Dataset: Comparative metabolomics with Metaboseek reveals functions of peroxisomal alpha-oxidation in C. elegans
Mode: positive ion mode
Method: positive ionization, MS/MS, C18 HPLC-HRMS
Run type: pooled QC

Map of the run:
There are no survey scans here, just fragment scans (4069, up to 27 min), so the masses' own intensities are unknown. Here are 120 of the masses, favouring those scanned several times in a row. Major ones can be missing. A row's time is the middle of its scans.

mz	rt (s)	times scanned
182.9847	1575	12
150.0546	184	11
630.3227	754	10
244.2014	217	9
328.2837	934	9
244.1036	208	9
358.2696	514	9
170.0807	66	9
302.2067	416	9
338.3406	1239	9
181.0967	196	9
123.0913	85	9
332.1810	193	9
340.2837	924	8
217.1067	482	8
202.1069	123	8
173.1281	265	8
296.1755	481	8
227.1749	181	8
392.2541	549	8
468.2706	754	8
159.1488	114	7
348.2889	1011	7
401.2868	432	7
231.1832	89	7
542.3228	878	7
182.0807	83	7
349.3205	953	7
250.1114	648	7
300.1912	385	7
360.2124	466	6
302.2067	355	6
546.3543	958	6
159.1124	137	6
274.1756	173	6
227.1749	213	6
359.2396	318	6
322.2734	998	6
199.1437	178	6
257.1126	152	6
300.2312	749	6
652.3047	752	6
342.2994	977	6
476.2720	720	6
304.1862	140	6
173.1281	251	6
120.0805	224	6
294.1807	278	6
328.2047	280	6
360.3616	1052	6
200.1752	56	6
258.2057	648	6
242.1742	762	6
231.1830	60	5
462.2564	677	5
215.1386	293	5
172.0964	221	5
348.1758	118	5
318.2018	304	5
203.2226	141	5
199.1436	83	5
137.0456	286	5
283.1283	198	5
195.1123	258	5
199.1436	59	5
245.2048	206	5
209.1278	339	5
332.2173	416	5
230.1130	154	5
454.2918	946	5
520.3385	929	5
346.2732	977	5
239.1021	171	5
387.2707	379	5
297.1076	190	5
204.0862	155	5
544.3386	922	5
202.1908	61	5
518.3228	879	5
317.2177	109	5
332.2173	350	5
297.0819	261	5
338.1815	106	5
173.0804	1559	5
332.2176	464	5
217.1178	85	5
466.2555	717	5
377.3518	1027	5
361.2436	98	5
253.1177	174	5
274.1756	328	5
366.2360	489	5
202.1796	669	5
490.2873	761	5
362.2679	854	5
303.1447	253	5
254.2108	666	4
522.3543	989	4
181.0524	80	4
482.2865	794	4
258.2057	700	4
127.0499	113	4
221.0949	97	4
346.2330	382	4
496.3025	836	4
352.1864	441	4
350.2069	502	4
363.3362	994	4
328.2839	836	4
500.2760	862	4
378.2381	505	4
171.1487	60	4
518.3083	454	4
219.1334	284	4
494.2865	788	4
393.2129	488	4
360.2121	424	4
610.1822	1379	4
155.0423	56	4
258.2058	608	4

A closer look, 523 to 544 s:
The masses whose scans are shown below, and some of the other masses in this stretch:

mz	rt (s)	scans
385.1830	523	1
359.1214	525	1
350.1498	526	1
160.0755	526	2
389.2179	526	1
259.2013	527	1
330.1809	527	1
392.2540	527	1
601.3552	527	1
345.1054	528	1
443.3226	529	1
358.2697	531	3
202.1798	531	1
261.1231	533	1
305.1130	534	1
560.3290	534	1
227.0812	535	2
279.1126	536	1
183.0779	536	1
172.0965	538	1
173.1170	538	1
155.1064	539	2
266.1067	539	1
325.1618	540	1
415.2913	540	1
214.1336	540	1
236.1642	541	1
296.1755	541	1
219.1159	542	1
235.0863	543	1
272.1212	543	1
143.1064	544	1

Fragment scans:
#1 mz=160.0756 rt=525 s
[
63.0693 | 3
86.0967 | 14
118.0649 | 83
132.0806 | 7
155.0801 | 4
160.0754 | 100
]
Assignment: Mass differences fit C2H2O to 118.0649. Fragments: 132.0806 C9H10N+, 118.0649 C8H8N+. C10H10NO+; most likely C10H9NO as [M+H]+. No structure assigned.

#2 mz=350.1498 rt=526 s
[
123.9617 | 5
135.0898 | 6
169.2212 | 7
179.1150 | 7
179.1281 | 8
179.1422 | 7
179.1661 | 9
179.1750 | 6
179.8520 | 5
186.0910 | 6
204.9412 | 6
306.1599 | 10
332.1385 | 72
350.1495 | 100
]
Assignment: Mass differences fit H2O to 332.1385, CO2 to 306.1599. Formula candidates: C20H20N3O3+ 0.18. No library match.

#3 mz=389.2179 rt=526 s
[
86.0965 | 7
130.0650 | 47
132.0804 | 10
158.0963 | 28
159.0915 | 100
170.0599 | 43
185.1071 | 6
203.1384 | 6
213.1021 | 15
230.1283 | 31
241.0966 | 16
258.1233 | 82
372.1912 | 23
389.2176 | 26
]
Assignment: Mass differences fit NH3 to 372.1912. Tentatively CC(C)CC(NC(=O)C(C)NC(=O)C(N)Cc1c[nH]c2ccccc12)C(=O)O or a related isomer (C20H28N4O4, [M+H]+).
Possible structures for C20H28N4O4 [M+H]+ (probability):
  CC(C)CC(NC(=O)C(C)NC(=O)C(N)Cc1c[nH]c2ccccc12)C(=O)O (0.15)
  CCC(C)C(NC(=O)C(C)NC(=O)C(N)Cc1c[nH]c2ccccc12)C(=O)O (0.08)
  something else (0.77)

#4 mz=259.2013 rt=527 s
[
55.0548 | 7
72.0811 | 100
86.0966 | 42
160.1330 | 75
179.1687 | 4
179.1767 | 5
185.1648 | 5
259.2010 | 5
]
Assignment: C13H27N2O3+; most likely C13H26N2O3 as [M+H]+. No structure assigned.
Possible structures for C13H26N2O3 [M+H]+ (probability):
  CCOC(=O)C(NC(=O)C(N)C(C)C)C(C)CC (in silico) (0.13)
  something else (0.87)

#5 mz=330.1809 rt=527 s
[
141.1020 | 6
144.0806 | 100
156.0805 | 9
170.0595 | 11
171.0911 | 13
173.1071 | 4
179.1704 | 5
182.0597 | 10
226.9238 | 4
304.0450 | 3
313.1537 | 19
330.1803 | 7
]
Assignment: Peaks explained: 313.1537 C18H21N2O3+, 171.0911 C11H11N2+, 170.0595 C11H8NO+, 144.0806 C10H10N+. C18H24N3O3+; most likely C18H23N3O3 as [M+H]+. No structure assigned. Likely class: Carboxylic acids and derivatives.
Possible structures for C18H23N3O3 [M+H]+ (probability):
  CC(C)CC(NC(=O)C1Cc2c([nH]c3ccccc23)CN1)C(=O)O (in silico) (0.10)
  CCC(C)C(NC(=O)C1Cc2c([nH]c3ccccc23)CN1)C(=O)O (in silico) (0.03)
  something else (0.87)

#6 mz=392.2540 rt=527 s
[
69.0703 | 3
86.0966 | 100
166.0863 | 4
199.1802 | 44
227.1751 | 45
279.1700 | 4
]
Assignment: Assigned ions: 227.1751 C12H23N2O2+, 86.0966 C5H12N+. Tentatively Leu-Leu-Phe, CC(C)CC(N)C(=O)NC(CC(C)C)C(=O)NC(Cc1ccccc1)C(=O)O or a related isomer (C21H33N3O4, [M+H]+).
Possible structures for C21H33N3O4 [M+H]+ (probability):
  Leu-Leu-Phe, CC(C)CC(N)C(=O)NC(CC(C)C)C(=O)NC(Cc1ccccc1)C(=O)O (0.21)
  Ile-Leu-Phe, CCC(C)C(N)C(=O)NC(CC(C)C)C(=O)NC(Cc1ccccc1)C(=O)O (0.05)
  Leu-Ile-Phe, CCC(C)C(NC(=O)C(N)CC(C)C)C(=O)NC(Cc1ccccc1)C(=O)O (0.05)
  Ile-Ile-Phe, CCC(C)C(N)C(=O)NC(C(=O)NC(Cc1ccccc1)C(=O)O)C(C)CC (0.04)
  something else (0.65)

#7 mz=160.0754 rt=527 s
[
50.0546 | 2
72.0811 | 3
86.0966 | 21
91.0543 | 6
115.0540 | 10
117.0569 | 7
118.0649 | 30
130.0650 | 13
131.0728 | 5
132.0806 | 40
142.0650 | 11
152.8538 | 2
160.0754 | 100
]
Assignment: Mass differences fit H2O to 142.0650, CO to 132.0806, CH2O to 130.0650, C2H2O to 118.0649. Fragment formulas: 132.0806 C9H10N+, 118.0649 C8H8N+. [M+H]+ of C10H9NO; best candidate, uncertain: Indole-3-acetaldehyde, O=CCc1c[nH]c2ccccc12.
Possible structures for C10H9NO [M+H]+ (probability):
  Indole-3-acetaldehyde, O=CCc1c[nH]c2ccccc12 (0.53)
  something else (0.47)

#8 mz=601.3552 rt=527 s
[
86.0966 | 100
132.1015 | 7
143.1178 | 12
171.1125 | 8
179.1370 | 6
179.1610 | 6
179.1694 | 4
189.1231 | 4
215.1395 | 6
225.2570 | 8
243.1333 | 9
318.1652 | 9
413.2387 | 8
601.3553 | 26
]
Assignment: Low-mass fragments fit 171.1125 C8H15N2O2+, 143.1178 C7H15N2O+, 132.1015 C6H14NO2+, 86.0966 C5H12N+. Commonly read as 86.0966 (leucine or isoleucine immonium), though other structures fit. No confident formula. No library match.

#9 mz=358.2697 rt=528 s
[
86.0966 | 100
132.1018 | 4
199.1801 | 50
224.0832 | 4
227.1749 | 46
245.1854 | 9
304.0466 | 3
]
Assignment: C18H36N3O4+; most likely C18H35N3O4 as [M+H]+. No structure assigned.
Possible structures for C18H35N3O4 [M+H]+ (probability):
  Leu-leu-leu, CC(C)CC(N)C(=O)NC(CC(C)C)C(=O)NC(CC(C)C)C(=O)O (0.15)
  Ile-Ile-Ile, CCC(C)C(N)C(=O)NC(C(=O)NC(C(=O)O)C(C)CC)C(C)CC (0.04)
  something else (0.81)

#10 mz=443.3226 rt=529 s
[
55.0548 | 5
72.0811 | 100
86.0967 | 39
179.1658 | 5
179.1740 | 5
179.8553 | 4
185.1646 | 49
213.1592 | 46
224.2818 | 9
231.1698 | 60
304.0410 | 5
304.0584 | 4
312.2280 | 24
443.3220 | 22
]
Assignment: C22H43N4O5+; most likely C22H42N4O5 as [M+H]+. No structure assigned. Likely class: Polypeptides.
Possible structures for C22H42N4O5 [M+H]+ (probability):
  CC(C)CC(NC(=O)C(NC(=O)C(CC(C)C)NC(=O)C(N)C(C)C)C(C)C)C(=O)O (0.11)
  something else (0.89)

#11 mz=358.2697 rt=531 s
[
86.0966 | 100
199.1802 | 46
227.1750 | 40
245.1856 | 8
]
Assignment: Peaks explained: 227.1750 C12H23N2O2+, 199.1802 C11H23N2O+, 86.0966 C5H12N+. C18H36N3O4+; most likely C18H35N3O4 as [M+H]+. No structure assigned.
Possible structures for C18H35N3O4 [M+H]+ (probability):
  Leu-leu-leu, CC(C)CC(N)C(=O)NC(CC(C)C)C(=O)NC(CC(C)C)C(=O)O (0.15)
  Ile-Ile-Ile, CCC(C)C(N)C(=O)NC(C(=O)NC(C(=O)O)C(C)CC)C(C)CC (0.04)
  something else (0.81)

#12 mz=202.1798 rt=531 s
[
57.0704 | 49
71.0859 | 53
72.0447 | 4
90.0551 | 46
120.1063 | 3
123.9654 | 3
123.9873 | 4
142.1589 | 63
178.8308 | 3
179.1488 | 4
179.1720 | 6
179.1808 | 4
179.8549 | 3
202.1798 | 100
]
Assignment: C11H24NO2+; most likely C11H23NO2 as [M+H]+. No structure assigned.

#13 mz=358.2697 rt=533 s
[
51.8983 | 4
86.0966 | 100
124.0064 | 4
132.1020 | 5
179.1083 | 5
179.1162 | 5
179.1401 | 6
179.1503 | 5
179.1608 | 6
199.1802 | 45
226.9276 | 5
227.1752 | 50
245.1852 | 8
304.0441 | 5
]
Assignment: C18H36N3O4+; most likely C18H35N3O4 as [M+H]+. No structure assigned.
Possible structures for C18H35N3O4 [M+H]+ (probability):
  Leu-leu-leu, CC(C)CC(N)C(=O)NC(CC(C)C)C(=O)NC(CC(C)C)C(=O)O (0.15)
  Ile-Ile-Ile, CCC(C)C(N)C(=O)NC(C(=O)NC(C(=O)O)C(C)CC)C(C)CC (0.04)
  something else (0.81)

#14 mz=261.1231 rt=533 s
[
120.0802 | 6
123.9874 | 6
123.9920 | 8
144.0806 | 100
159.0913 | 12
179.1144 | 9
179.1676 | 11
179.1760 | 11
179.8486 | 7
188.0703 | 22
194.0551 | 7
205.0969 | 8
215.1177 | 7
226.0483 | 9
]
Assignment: Best ion formula, uncertain: C14H17N2O3+.

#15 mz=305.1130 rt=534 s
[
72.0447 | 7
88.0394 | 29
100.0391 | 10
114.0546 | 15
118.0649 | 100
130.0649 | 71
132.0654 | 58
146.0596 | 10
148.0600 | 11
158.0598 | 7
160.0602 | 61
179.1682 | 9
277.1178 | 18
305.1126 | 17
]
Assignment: Mass differences fit CO to 277.1178. Formula candidates: C15H17N2O5+ 0.88. If right, neutral C15H16N2O5, [M+H]+. If C15H17N2O5+: fragment formulas: 130.0649 C9H8N+, 118.0649 C8H8N+. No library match.

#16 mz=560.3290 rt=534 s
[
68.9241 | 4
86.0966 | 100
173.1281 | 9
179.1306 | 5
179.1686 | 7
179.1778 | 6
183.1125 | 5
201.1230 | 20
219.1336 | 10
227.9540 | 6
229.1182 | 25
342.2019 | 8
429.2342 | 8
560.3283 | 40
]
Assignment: Low-mass fragments fit 173.1281 C8H17N2O2+, 86.0966 C5H12N+. Commonly read as 86.0966 (leucine or isoleucine immonium), though other structures fit. No confident formula. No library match.

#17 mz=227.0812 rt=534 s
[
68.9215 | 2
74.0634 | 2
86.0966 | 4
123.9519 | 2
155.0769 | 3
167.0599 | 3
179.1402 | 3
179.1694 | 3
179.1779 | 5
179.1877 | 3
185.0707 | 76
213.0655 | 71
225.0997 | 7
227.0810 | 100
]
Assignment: Mass differences fit C2H2O to 185.0707. C13H11N2O2+; most likely C13H10N2O2 as [M+H]+. No structure assigned. A better scan would help confirm this.
Possible structures for C13H10N2O2 [M+H]+ (probability):
  methyl 9H-pyrido[3,4-b]indole-3-carboxylate, COC(=O)c1cc2c(cn1)[nH]c1ccccc12 (0.35)
  COC(=O)c1nccc2c1[nH]c1ccccc12 (0.11)
  something else (0.54)

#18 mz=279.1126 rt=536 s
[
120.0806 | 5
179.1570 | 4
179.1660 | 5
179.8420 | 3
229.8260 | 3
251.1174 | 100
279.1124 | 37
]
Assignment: Mass differences fit CO to 251.1174. Low-mass fragments fit 120.0806 C8H10N+. Formula candidates: C17H15N2O2+ 0.28. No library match.

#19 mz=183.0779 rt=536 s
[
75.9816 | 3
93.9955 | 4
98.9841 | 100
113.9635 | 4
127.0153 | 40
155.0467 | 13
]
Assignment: Peaks explained: 127.0153 C2H8O4P+, 98.9841 H4O4P+. Triethyl phosphate, CCOP(=O)(OCC)OCC; C6H15O4P, [M+H]+. No standard was run.
Possible structures for C6H15O4P [M+H]+ (probability):
  Triethyl phosphate, CCOP(=O)(OCC)OCC (0.98)
  something else (0.02)

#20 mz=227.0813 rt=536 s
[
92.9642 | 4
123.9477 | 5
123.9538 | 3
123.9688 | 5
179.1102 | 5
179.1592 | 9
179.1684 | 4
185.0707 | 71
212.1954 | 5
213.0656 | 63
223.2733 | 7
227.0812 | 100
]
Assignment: Mass differences fit C2H2O to 185.0707. Fragments: 213.0656 C12H9N2O2+, 185.0707 C11H9N2O+. C13H11N2O2+; most likely C13H10N2O2 as [M+H]+. No structure assigned.
Possible structures for C13H10N2O2 [M+H]+ (probability):
  methyl 9H-pyrido[3,4-b]indole-3-carboxylate, COC(=O)c1cc2c(cn1)[nH]c1ccccc12 (0.49)
  COC(=O)c1nccc2c1[nH]c1ccccc12 (0.16)
  something else (0.35)

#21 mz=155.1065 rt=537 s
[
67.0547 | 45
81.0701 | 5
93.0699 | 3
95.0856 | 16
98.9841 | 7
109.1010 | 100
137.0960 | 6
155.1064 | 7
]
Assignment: Fragments: 109.1010 C8H13+, 67.0547 C5H7+. C9H15O2+; most likely C9H14O2 as [M+H]+. No structure assigned.

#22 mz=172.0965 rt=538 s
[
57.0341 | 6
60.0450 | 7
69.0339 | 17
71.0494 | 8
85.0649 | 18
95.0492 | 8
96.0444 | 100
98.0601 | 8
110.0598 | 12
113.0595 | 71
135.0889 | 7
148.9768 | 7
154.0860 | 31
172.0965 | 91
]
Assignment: Ion formula C8H14NO3+; adduct and structure open.

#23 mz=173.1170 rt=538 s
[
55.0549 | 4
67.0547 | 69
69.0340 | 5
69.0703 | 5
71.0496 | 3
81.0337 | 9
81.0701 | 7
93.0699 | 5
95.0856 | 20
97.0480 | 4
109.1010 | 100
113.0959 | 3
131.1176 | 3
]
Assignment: C9H17O3+; most likely C9H16O3 as [M+H]+. No structure assigned.
Possible structures for C9H16O3 [M+H]+ (probability):
  FA 9:1+1O, O=CCCCCCCCC(=O)O (0.14)
  something else (0.86)

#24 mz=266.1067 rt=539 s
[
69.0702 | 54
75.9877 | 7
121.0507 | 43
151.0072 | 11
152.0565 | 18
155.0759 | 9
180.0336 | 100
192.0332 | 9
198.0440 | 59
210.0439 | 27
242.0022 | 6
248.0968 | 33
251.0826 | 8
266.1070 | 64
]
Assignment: C11H16N5OS+; most likely C11H15N5OS as [M+H]+. No structure assigned.
Possible structures for C11H15N5OS [M+H]+ (probability):
  CC(C)=CCNc1nc(S(C)=O)nc2nc[nH]c12 (in silico) (0.21)
  something else (0.79)

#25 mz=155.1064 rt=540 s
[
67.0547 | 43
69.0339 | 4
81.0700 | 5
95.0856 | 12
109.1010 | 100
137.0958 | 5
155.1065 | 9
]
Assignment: Comes out with scan 23, and the two masses fit one molecule, C9H16O3, as [M+H]+ there and [M+H-H2O]+ here. So this ion is probably C9H15O2+.

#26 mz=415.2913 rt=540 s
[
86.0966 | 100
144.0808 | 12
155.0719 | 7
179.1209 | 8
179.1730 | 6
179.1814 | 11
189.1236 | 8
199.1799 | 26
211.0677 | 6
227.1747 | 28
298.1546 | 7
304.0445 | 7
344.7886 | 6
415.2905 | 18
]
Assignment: Fragment formulas: 227.1747 C12H23N2O2+, 86.0966 C5H12N+. C20H39N4O5+; most likely C20H38N4O5 as [M+H]+. No structure assigned.

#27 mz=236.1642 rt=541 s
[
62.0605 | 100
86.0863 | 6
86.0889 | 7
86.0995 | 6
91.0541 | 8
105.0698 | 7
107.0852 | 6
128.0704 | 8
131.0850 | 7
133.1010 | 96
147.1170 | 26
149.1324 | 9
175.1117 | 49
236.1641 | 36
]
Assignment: Ion formula C14H22NO2+; adduct and structure open.
Possible structures for C14H23NO3 [M+H-H2O]+ (probability):
  CCC=CCC1C(=O)CCC1CC(=O)NCCO (in silico) (0.13)
  something else (0.87)

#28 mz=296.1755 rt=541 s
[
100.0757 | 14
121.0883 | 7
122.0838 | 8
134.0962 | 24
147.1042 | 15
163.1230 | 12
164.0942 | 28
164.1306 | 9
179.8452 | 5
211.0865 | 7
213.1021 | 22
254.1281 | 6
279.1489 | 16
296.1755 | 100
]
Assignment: Best formula C18H21N3O as [M+H]+; not identified further.

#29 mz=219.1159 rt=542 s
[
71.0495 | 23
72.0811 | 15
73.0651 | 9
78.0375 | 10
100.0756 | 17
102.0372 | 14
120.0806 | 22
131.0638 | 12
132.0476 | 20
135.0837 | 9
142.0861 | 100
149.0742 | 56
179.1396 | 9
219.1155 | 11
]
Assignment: Assigned product ions: 149.0742 C5H13N2OS+, 142.0861 C7H12NO2+. C9H19N2O2S+; most likely C9H18N2O2S as [M+H]+. No structure assigned. Likely class: Carboxylic acids and derivatives.
Possible structures for C9H18N2O2S [M+H]+ (probability):
  CC(C)C(=O)NCCC(=O)NCCS (in silico) (0.16)
  N-[3-oxo-3-(2-sulfanylethylamino)propyl]butanamide, CCCC(=O)NCCC(=O)NCCS (0.08)
  something else (0.76)

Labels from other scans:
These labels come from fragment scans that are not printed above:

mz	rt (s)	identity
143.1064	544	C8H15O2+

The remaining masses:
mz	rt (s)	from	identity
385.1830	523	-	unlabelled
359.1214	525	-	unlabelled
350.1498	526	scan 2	unlabelled
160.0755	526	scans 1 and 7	tentatively Indole-3-acetaldehyde, C10H9NO [M+H]+
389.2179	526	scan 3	tentatively CC(C)CC(NC(=O)C(C)NC(=O)C(N)Cc1c[nH]c2ccccc12)C(=O)O or an isomer, C20H28N4O4 [M+H]+
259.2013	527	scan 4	probably C13H26N2O3 [M+H]+
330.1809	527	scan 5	probably C18H23N3O3 [M+H]+
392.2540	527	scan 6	tentatively Leu-Leu-Phe or an isomer, C21H33N3O4 [M+H]+
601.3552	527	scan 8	unlabelled
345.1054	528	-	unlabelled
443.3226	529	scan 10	probably C22H42N4O5 [M+H]+
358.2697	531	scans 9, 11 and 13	probably C18H35N3O4 [M+H]+
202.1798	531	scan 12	probably C11H23NO2 [M+H]+
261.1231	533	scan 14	tentatively C14H17N2O3+
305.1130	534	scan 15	unlabelled
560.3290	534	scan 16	unlabelled
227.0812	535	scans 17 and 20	probably C13H10N2O2 [M+H]+
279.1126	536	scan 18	unlabelled
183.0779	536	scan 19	Triethyl phosphate, C6H15O4P [M+H]+, usually a lab contaminant
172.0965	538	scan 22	C8H14NO3+
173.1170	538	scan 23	probably C9H16O3 [M+H]+
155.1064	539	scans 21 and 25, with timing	probably [M+H-H2O]+ of the molecule that gives 173.1170 (C9H16O3)
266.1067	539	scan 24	probably C11H15N5OS [M+H]+
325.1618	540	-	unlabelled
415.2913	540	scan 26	probably C20H38N4O5 [M+H]+
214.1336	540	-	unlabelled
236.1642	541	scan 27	C14H22NO2+
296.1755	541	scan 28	probably C18H21N3O [M+H]+
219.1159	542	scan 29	probably C9H18N2O2S [M+H]+
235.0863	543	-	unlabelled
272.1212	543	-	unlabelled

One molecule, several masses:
- At 538 s, 2 masses probably come from one molecule, C9H16O3: 173.1170 [M+H]+ and 155.1064 [M+H-H2O]+.